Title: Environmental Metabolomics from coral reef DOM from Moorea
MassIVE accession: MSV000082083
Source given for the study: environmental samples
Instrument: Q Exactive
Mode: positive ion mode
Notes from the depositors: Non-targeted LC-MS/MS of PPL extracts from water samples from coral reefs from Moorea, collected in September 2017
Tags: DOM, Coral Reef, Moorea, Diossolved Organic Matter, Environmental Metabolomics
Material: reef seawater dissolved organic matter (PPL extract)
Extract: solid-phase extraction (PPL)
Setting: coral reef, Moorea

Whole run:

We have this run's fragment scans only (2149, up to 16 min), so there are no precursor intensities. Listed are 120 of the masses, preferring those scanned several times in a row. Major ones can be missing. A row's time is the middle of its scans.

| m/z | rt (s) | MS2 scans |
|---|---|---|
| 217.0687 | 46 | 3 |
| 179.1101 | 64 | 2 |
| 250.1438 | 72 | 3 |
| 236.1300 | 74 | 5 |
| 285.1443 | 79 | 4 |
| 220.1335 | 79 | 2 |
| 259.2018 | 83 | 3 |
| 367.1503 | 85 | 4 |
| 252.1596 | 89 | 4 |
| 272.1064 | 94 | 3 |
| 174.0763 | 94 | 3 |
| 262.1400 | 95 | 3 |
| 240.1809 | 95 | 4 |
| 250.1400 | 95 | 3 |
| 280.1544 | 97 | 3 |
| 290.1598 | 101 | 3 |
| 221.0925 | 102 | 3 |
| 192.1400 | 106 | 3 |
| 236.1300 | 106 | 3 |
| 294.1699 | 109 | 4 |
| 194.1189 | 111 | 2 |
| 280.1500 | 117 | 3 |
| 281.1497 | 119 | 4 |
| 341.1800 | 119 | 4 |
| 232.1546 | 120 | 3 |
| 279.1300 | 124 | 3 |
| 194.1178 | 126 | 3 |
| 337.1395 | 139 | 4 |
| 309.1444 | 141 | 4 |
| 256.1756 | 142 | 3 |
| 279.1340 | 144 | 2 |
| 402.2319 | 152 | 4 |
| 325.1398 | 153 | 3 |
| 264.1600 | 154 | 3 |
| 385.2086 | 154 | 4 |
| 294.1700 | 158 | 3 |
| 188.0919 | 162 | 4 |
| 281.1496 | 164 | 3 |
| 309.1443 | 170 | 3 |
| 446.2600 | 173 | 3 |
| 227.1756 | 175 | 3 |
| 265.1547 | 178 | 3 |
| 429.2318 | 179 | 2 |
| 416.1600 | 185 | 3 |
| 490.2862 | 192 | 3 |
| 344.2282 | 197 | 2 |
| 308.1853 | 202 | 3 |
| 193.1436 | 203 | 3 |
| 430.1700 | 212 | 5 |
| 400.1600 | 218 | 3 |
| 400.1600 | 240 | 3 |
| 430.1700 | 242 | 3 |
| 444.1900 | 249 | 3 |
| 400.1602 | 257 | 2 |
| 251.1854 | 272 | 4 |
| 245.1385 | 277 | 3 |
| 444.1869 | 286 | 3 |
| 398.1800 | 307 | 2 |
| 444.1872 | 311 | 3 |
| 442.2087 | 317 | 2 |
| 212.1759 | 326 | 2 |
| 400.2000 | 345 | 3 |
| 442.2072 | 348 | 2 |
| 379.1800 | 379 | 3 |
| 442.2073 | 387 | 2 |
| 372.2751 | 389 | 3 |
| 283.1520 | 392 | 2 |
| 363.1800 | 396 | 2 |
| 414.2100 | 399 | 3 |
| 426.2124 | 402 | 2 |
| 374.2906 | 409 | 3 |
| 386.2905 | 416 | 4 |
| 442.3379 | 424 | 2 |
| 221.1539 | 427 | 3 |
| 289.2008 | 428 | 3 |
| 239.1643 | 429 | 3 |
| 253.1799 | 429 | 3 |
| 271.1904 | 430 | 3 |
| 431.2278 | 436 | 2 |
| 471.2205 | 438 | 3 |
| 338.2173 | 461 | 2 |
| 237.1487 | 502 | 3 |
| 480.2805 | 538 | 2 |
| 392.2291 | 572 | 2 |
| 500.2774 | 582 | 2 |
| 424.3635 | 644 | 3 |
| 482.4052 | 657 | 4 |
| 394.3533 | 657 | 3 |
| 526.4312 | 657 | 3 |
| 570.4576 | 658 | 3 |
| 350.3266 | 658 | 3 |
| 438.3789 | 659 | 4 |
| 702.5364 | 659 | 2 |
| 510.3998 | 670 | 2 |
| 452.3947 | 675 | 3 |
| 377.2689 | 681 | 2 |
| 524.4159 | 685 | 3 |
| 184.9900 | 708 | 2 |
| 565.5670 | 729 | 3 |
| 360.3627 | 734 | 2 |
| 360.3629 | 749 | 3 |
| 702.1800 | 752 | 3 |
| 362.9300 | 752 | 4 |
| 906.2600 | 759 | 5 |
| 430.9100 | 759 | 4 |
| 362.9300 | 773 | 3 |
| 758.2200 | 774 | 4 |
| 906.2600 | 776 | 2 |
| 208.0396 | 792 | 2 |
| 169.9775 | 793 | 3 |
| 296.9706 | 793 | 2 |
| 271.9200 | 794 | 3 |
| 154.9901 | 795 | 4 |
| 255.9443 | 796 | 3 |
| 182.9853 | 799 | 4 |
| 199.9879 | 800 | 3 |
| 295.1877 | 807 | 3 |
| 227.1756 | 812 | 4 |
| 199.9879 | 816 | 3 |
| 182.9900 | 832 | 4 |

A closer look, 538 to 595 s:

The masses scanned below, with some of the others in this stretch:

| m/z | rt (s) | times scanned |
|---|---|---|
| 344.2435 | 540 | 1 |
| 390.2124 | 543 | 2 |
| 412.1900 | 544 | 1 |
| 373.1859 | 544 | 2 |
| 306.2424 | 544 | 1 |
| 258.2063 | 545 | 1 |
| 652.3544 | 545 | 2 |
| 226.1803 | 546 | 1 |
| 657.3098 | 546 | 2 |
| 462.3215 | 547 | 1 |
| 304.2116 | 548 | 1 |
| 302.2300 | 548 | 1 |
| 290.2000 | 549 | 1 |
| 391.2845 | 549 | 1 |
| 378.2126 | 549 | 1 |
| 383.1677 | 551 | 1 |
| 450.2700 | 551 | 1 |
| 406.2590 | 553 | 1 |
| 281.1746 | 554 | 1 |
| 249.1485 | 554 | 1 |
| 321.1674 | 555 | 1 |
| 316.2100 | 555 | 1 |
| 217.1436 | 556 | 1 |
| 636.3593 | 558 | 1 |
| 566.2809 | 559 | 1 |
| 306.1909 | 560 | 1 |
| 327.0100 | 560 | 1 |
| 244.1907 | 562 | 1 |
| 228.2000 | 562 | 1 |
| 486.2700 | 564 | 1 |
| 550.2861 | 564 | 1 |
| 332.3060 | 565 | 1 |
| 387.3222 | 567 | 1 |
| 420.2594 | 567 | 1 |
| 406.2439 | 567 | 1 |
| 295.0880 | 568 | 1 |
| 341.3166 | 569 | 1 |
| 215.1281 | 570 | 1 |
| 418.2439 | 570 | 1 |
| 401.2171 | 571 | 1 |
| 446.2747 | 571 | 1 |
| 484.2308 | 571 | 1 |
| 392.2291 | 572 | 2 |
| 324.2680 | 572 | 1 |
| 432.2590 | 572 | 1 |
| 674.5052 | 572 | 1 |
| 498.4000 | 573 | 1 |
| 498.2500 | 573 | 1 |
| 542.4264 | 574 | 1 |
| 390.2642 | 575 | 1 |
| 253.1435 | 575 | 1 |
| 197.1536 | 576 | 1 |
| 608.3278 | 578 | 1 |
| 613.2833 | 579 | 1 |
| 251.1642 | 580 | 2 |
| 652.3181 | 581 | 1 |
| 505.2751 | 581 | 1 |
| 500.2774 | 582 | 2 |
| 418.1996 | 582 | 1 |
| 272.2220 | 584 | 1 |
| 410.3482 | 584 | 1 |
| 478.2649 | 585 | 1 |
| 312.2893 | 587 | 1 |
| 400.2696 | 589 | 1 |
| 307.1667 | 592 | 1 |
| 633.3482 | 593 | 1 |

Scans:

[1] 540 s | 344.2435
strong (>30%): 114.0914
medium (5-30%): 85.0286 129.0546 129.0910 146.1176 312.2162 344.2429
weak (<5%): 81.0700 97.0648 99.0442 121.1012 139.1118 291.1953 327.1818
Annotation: Ion C18H34NO5+, likely [M+H]+ of C18H33NO5; structure open.
Peak assignments: 344.2429 precursor; 312.2162 C17H30NO4+; 146.1176 C7H16NO2+; 129.0910 C7H13O2+; 129.0546 C6H9O3+; 121.1012 C9H13+; 114.0914 C6H12NO+; 85.0286 C4H5O2+
Possible structures for C18H33NO5 [M+H]+ (probability): COC(=O)CCCCCCCCC(=O)NCCCCCC(=O)OC (in silico) 7%; O=C(O)CCCCCCCCCCC(=O)NCCCCCC(=O)O (in silico) 4%; something else 89%

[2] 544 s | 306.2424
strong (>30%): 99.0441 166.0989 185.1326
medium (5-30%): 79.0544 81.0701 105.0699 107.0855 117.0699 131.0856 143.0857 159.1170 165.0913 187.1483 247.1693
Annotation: Mass differences fit C3H9N to 247.1693. Tentative formulas, best first: C19H32NO2+, score 0.54. If C19H32NO2+: fragment formulas: 247.1693 C16H23O2+, 187.1483 C14H19+, 165.0913 C10H13O2+, 159.1170 C12H15+, 143.0857 C11H11+, 131.0856 C10H11+, 117.0699 C9H9+, 107.0855 C8H11+, 105.0699 C8H9+, 99.0441 C5H7O2+, 81.0701 C6H9+, 79.0544 C6H7+. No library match.

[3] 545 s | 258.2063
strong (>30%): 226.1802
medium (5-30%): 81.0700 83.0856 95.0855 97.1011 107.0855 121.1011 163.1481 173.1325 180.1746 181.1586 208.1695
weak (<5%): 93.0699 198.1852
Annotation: The ion is C14H28NO3+.
Peak assignments: 226.1802 C13H24NO2+; 208.1695 C13H22NO+; 198.1852 C12H24NO+; 181.1586 C12H21O+; 180.1746 C12H22N+; 173.1325 C13H17+; 163.1481 C12H19+; 121.1011 C9H13+; 107.0855 C8H11+; 97.1011 C7H13+; 95.0855 C7H11+; 93.0699 C7H9+; 83.0856 C6H11+; 81.0700 C6H9+

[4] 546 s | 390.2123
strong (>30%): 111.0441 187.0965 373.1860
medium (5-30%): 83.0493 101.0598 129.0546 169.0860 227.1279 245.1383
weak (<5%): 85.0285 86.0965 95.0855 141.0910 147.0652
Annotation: The ion is C18H32NO8+.
Peak assignments: 373.1860 C18H29O8+; 245.1383 C12H21O5+; 227.1279 C12H19O4+; 187.0965 C9H15O4+; 169.0860 C9H13O3+; 147.0652 C6H11O4+; 129.0546 C6H9O3+; 111.0441 C6H7O2+; 101.0598 C5H9O2+; 83.0493 C5H7O+

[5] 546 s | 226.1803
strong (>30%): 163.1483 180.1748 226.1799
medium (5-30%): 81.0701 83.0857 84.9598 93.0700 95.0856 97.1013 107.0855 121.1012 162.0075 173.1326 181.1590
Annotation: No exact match. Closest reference: Brassylic acid, O=C(O)CCCCCCCCCCCC(=O)O ([M+H-H2O]+ 227.1642), shifted by -0.9840 (+HN -O). (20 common, 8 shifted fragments) That gives C13H24NO2+. The scaffold is a hypothesis.
Peak assignments: 226.1799 precursor; 181.1590 C12H21O+; 180.1748 C12H22N+; 173.1326 C13H17+; 163.1483 C12H19+; 121.1012 C9H13+; 107.0855 C8H11+; 97.1013 C7H13+; 95.0856 C7H11+; 93.0700 C7H9+; 83.0857 C6H11+; 81.0701 C6H9+

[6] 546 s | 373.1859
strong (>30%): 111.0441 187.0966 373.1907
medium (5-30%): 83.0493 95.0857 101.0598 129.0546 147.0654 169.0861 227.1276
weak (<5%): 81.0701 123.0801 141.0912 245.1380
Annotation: The ion is C18H29O8+.
Peak assignments: 245.1380 C12H21O5+; 227.1276 C12H19O4+; 187.0966 C9H15O4+; 169.0861 C9H13O3+; 147.0654 C6H11O4+; 129.0546 C6H9O3+; 111.0441 C6H7O2+; 101.0598 C5H9O2+; 95.0857 C7H11+; 83.0493 C5H7O+

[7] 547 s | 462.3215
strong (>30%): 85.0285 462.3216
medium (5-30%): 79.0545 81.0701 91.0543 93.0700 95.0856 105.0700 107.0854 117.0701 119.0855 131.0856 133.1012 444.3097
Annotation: The ion is C27H44NO5+.
Peak assignments: 462.3216 precursor; 133.1012 C10H13+; 131.0856 C10H11+; 119.0855 C9H11+; 117.0701 C9H9+; 107.0854 C8H11+; 105.0700 C8H9+; 95.0856 C7H11+; 93.0700 C7H9+; 91.0543 C7H7+; 85.0285 C4H5O2+; 81.0701 C6H9+; 79.0545 C6H7+

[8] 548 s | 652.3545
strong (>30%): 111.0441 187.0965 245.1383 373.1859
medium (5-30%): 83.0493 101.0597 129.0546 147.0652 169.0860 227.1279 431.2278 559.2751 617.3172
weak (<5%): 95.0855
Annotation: Ion C30H54NO14+, likely [M+NH4]+ of C30H50O14; structure open. Class: Carboxylic acids and derivatives.
Peak assignments: 617.3172 C30H49O13+; 559.2751 C27H43O12+; 431.2278 C21H35O9+; 373.1859 C18H29O8+; 245.1383 C12H21O5+; 227.1279 C12H19O4+; 187.0965 C9H15O4+; 169.0860 C9H13O3+; 147.0652 C6H11O4+; 129.0546 C6H9O3+; 111.0441 C6H7O2+; 101.0597 C5H9O2+; 83.0493 C5H7O+

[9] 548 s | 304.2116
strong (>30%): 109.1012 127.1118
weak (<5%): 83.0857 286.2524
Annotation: Ion C15H30NO5+, likely [M+NH4]+ of C15H26O5; structure open.
Peak assignments: 127.1118 C8H15O+; 109.1012 C8H13+

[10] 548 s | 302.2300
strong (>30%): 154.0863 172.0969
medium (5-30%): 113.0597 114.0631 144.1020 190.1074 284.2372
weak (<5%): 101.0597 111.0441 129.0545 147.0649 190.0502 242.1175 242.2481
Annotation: No formula scored well. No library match.

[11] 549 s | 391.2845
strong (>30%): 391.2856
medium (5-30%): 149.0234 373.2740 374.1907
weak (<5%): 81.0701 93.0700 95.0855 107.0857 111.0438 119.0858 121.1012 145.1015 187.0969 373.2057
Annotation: The ion is C24H39O4+.
Peak assignments: 391.2856 precursor; 373.2740 C24H37O3+; 187.0969 C9H15O4+; 149.0234 C8H5O3+; 145.1015 C11H13+; 121.1012 C9H13+; 119.0858 C9H11+; 111.0438 C6H7O2+; 107.0857 C8H11+; 95.0855 C7H11+; 93.0700 C7H9+; 81.0701 C6H9+

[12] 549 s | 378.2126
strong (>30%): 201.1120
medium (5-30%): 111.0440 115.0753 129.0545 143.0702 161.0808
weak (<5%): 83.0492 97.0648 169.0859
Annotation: Ion C17H32NO8+, likely [M+NH4]+ of C17H28O8; structure open.
Peak assignments: 201.1120 C10H17O4+; 161.0808 C7H13O4+; 143.0702 C7H11O3+; 129.0545 C6H9O3+; 115.0753 C6H11O2+; 111.0440 C6H7O2+

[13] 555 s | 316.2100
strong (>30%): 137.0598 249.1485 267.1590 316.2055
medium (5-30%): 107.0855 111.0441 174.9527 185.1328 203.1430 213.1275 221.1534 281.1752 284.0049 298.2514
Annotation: Small ions: 111.0441 C6H7O2+, 107.0855 C8H11+. No formula scored well. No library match.

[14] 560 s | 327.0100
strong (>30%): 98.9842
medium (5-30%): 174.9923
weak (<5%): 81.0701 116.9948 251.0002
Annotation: Best ion formula, uncertain: C9H19Cl3O4P+.
Possible structures for C9H18Cl3O4P [M+H]+ (probability): Tris(2-chloropropyl) phosphate, CC(Cl)COP(=O)(OCC(C)Cl)OCC(C)Cl 39%; Tris(1-chloro-2-propyl)phosphate, CC(CCl)OP(=O)(OC(C)CCl)OC(C)CCl 17%; bis(1-chloropropan-2-yl) 2-chloropropyl phosphate, CC(Cl)COP(=O)(OC(C)CCl)OC(C)CCl 6%; 1-chloropropan-2-yl bis(2-chloropropyl) phosphate, CC(Cl)COP(=O)(OCC(C)Cl)OC(C)CCl 4%; Tris(3-chloropropyl) phosphate, O=P(OCCCCl)(OCCCCl)OCCCCl 4%; something else 30%

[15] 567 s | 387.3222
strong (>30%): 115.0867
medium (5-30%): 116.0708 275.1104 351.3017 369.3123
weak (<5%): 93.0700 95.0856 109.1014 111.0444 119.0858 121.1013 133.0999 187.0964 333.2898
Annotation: [M+H]+ of C21H42N2O4; a weak lead is 3-hydroxyhexadecanoyl ornithine, CCCCCCCCCCCCCC(O)CC(=O)NC(CCCN)C(=O)O or something close to it. Class: Carboxylic acids and derivatives.
Peak assignments: 369.3123 C21H41N2O3+; 351.3017 C21H39N2O2+; 116.0708 C5H10NO2+; 115.0867 C5H11N2O+; 111.0444 C6H7O2+

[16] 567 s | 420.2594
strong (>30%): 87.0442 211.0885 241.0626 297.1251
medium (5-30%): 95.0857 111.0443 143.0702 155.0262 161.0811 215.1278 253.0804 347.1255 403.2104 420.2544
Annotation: The ion is C20H38NO8+. This scan alone may not settle the call. Some main peaks are unassigned, so the spectrum may be mixed.

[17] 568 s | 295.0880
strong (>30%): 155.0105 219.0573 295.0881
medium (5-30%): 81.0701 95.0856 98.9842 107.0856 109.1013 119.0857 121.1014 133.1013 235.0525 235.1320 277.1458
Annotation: Small ions: 95.0856 C7H11+, 81.0701 C6H9+. No formula scored well. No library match.

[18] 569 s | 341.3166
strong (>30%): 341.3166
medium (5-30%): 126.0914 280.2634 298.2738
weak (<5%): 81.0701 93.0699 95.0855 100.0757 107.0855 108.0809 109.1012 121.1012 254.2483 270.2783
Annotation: Tentative formulas, best first: C20H41N2O2+, score 0.69. The first would be C20H40N2O2 as [M+H]+. If C20H41N2O2+: fragment formulas: 298.2738 C18H36NO2+, 280.2634 C18H34NO+, 254.2483 C16H32NO+, 126.0914 C7H12NO+, 121.1012 C9H13+, 109.1012 C8H13+, 108.0809 C7H10N+, 107.0855 C8H11+, 100.0757 C5H10NO+, 95.0855 C7H11+, 93.0699 C7H9+, 81.0701 C6H9+. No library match.

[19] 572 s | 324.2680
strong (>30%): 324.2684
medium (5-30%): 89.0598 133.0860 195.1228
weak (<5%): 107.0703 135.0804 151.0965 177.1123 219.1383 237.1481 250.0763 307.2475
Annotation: Small ions: 107.0703 C4H11O3+, 89.0598 C4H9O2+. Often a marker: 89.0598 (polyethylene glycol unit); isomers are possible. No formula scored well. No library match.

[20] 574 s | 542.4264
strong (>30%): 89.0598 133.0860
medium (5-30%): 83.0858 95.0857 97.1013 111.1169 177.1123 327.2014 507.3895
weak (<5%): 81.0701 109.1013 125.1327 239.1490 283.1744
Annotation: Ion C27H60NO9+, likely [M+NH4]+ of C27H56O9; structure open.
Peak assignments: 507.3895 C27H55O8+; 327.2014 C14H31O8+; 283.1744 C12H27O7+; 239.1490 C10H23O6+; 177.1123 C8H17O4+; 133.0860 C6H13O3+; 125.1327 C9H17+; 111.1169 C8H15+; 109.1013 C8H13+; 97.1013 C7H13+; 95.0857 C7H11+; 89.0598 C4H9O2+; 83.0858 C6H11+; 81.0701 C6H9+
Possible structures for C27H56O9 [M+NH4]+ (probability): CCCCCCCCCCCOCCOCCOCCOCCOCCOCCOCCOCCO 13%; something else 87%

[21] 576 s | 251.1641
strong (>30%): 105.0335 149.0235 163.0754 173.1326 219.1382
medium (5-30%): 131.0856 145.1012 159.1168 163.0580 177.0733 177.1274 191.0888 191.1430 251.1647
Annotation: Ion C15H23O3+, likely [M+H]+ of C15H22O3; structure open.
Peak assignments: 251.1647 precursor; 219.1382 C14H19O2+; 191.1430 C13H19O+; 177.1274 C12H17O+; 173.1326 C13H17+; 163.0754 C10H11O2+; 159.1168 C12H15+; 145.1012 C11H13+; 131.0856 C10H11+; 105.0335 C7H5O+

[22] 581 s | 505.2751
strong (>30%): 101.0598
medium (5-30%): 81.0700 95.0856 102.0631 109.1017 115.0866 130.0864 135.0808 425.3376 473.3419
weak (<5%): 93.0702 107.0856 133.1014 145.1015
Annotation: Small ions: 135.0808 C9H11O+, 130.0864 C6H12NO2+, 115.0866 C5H11N2O+, 109.1017 C8H13+, 101.0598 C5H9O2+, 95.0856 C7H11+, 81.0700 C6H9+. No formula scored well. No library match.

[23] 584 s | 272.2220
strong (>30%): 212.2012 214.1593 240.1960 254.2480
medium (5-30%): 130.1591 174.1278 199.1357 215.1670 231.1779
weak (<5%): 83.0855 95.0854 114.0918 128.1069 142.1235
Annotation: The ion is C15H30NO3+. This scan alone may not settle the call.

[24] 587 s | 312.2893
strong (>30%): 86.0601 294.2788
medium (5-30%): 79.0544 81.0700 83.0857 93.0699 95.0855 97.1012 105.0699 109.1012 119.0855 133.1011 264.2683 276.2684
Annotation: Tentatively the lipid SPB 19:2;O2 (C19H37NO2, [M+H]+).
Peak assignments: 294.2788 C19H36NO+; 276.2684 C19H34N+; 264.2683 C18H34N+; 133.1011 C10H13+; 119.0855 C9H11+; 109.1012 C8H13+; 105.0699 C8H9+; 97.1012 C7H13+; 95.0855 C7H11+; 93.0699 C7H9+; 86.0601 C4H8NO+; 83.0857 C6H11+; 81.0700 C6H9+; 79.0544 C6H7+

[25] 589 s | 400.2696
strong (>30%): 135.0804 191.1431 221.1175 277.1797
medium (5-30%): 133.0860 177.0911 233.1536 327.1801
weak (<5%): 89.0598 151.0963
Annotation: Ion C21H38NO6+, likely [M+NH4]+ of C21H34O6; structure open.
Peak assignments: 327.1801 C17H27O6+; 191.1431 C13H19O+; 177.0911 C11H13O2+; 135.0804 C9H11O+
Possible structures for C21H34O6 [M+NH4]+ (probability): Cc1c(CCC(=O)OCCOCCOCCO)cc(C(C)(C)C)c(O)c1C (in silico) 10%; something else 90%

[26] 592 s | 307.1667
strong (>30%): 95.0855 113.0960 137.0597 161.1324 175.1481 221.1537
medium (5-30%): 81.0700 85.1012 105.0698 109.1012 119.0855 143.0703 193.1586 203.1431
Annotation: Small ions: 161.1324 C12H17+, 143.0703 C7H11O3+, 137.0597 C8H9O2+, 119.0855 C9H11+, 113.0960 C7H13O+, 109.1012 C8H13+, 105.0698 C8H9+, 95.0855 C7H11+, 85.1012 C6H13+, 81.0700 C6H9+. Tentative formulas, best first: C14H28O5P+, score 0.10. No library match.

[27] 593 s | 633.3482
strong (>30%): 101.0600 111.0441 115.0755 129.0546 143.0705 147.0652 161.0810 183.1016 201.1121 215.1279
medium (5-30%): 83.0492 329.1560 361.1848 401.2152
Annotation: Ion C31H53O13+, likely [M+H]+ of C31H52O13; structure open.
Peak assignments: 215.1279 C11H19O4+; 201.1121 C10H17O4+; 183.1016 C10H15O3+; 161.0810 C7H13O4+; 147.0652 C6H11O4+; 143.0705 C7H11O3+; 129.0546 C6H9O3+; 115.0755 C6H11O2+; 111.0441 C6H7O2+; 101.0600 C5H9O2+; 83.0492 C5H7O+

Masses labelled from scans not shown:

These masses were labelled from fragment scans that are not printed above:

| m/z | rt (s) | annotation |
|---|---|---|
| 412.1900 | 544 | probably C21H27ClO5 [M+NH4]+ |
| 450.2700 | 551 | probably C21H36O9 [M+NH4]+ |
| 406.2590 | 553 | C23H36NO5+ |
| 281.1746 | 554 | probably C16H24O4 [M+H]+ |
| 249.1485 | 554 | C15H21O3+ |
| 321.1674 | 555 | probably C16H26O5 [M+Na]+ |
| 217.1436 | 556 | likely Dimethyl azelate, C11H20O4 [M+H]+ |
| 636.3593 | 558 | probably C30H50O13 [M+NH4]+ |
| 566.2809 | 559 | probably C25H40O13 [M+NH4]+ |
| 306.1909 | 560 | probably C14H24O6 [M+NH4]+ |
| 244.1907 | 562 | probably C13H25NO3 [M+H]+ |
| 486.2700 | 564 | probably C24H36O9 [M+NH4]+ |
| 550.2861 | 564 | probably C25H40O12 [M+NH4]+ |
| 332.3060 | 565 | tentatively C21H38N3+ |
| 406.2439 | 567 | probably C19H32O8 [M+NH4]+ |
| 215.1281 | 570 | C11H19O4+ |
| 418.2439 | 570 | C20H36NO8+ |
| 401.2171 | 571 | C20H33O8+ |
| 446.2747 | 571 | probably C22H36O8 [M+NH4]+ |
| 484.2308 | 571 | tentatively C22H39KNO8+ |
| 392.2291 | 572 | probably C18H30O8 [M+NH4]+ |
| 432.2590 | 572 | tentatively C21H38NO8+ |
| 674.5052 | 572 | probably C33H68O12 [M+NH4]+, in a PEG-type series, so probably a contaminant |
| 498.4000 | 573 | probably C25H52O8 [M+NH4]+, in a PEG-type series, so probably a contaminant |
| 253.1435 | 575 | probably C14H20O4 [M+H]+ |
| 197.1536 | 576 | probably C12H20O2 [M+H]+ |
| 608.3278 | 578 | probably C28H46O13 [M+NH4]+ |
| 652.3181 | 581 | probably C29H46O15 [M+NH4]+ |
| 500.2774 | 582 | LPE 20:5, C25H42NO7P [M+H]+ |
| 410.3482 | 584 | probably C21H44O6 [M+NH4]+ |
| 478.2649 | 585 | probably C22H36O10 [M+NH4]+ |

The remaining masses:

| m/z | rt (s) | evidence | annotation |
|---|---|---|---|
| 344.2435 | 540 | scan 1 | probably C18H33NO5 [M+H]+ |
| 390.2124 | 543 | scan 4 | C18H32NO8+ |
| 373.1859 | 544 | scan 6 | C18H29O8+ |
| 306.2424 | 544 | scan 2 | unlabelled |
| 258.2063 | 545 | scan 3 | C14H28NO3+ |
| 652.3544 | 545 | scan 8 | probably C30H50O14 [M+NH4]+ |
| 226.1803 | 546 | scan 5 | C13H24NO2+ |
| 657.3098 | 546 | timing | probably [M+Na]+ of the molecule that gives 652.3544 (C30H50O14) |
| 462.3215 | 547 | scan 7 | C27H44NO5+ |
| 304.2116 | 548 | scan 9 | probably C15H26O5 [M+NH4]+ |
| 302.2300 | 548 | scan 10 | unlabelled |
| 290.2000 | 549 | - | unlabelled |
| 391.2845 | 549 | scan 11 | C24H39O4+ |
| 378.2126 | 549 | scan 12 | probably C17H28O8 [M+NH4]+ |
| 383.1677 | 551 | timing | probably [M+Na]+ of the molecule that gives 378.2126 (C17H28O8) |
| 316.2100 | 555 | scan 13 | unlabelled |
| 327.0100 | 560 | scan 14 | tentatively C9H19Cl3O4P+ |
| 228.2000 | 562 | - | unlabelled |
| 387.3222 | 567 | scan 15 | tentatively 3-hydroxyhexadecanoyl ornithine or an isomer, C21H42N2O4 [M+H]+ |
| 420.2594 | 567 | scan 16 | probably C20H38NO8+ (the spectrum may be mixed) |
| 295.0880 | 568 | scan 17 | unlabelled |
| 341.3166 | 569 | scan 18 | unlabelled |
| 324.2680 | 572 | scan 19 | unlabelled |
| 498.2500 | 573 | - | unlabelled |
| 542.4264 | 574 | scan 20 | probably C27H56O9 [M+NH4]+, in a PEG-type series, so probably a contaminant |
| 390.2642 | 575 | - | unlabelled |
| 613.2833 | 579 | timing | probably [M+Na]+ of the molecule that gives 608.3278 (C28H46O13) |
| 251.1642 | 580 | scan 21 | probably C15H22O3 [M+H]+ |
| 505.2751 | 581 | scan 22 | unlabelled |
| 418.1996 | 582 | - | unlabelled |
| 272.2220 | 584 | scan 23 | probably C15H30NO3+ |
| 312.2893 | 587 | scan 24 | tentatively SPB 19:2;O2, C19H37NO2 [M+H]+ |
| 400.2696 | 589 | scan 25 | probably C21H34O6 [M+NH4]+ |
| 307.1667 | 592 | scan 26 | unlabelled |
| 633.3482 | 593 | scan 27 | probably C31H52O13 [M+H]+ |

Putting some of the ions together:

- At 545 s, 2 masses probably come from one molecule, C30H50O14: 652.3544 [M+NH4]+ and 657.3098 [M+Na]+.
- At 549 s, 2 masses probably come from one molecule, C17H28O8: 378.2126 [M+NH4]+ and 383.1677 [M+Na]+.
- At 578 s, 2 masses probably come from one molecule, C28H46O13: 608.3278 [M+NH4]+ and 613.2833 [M+Na]+.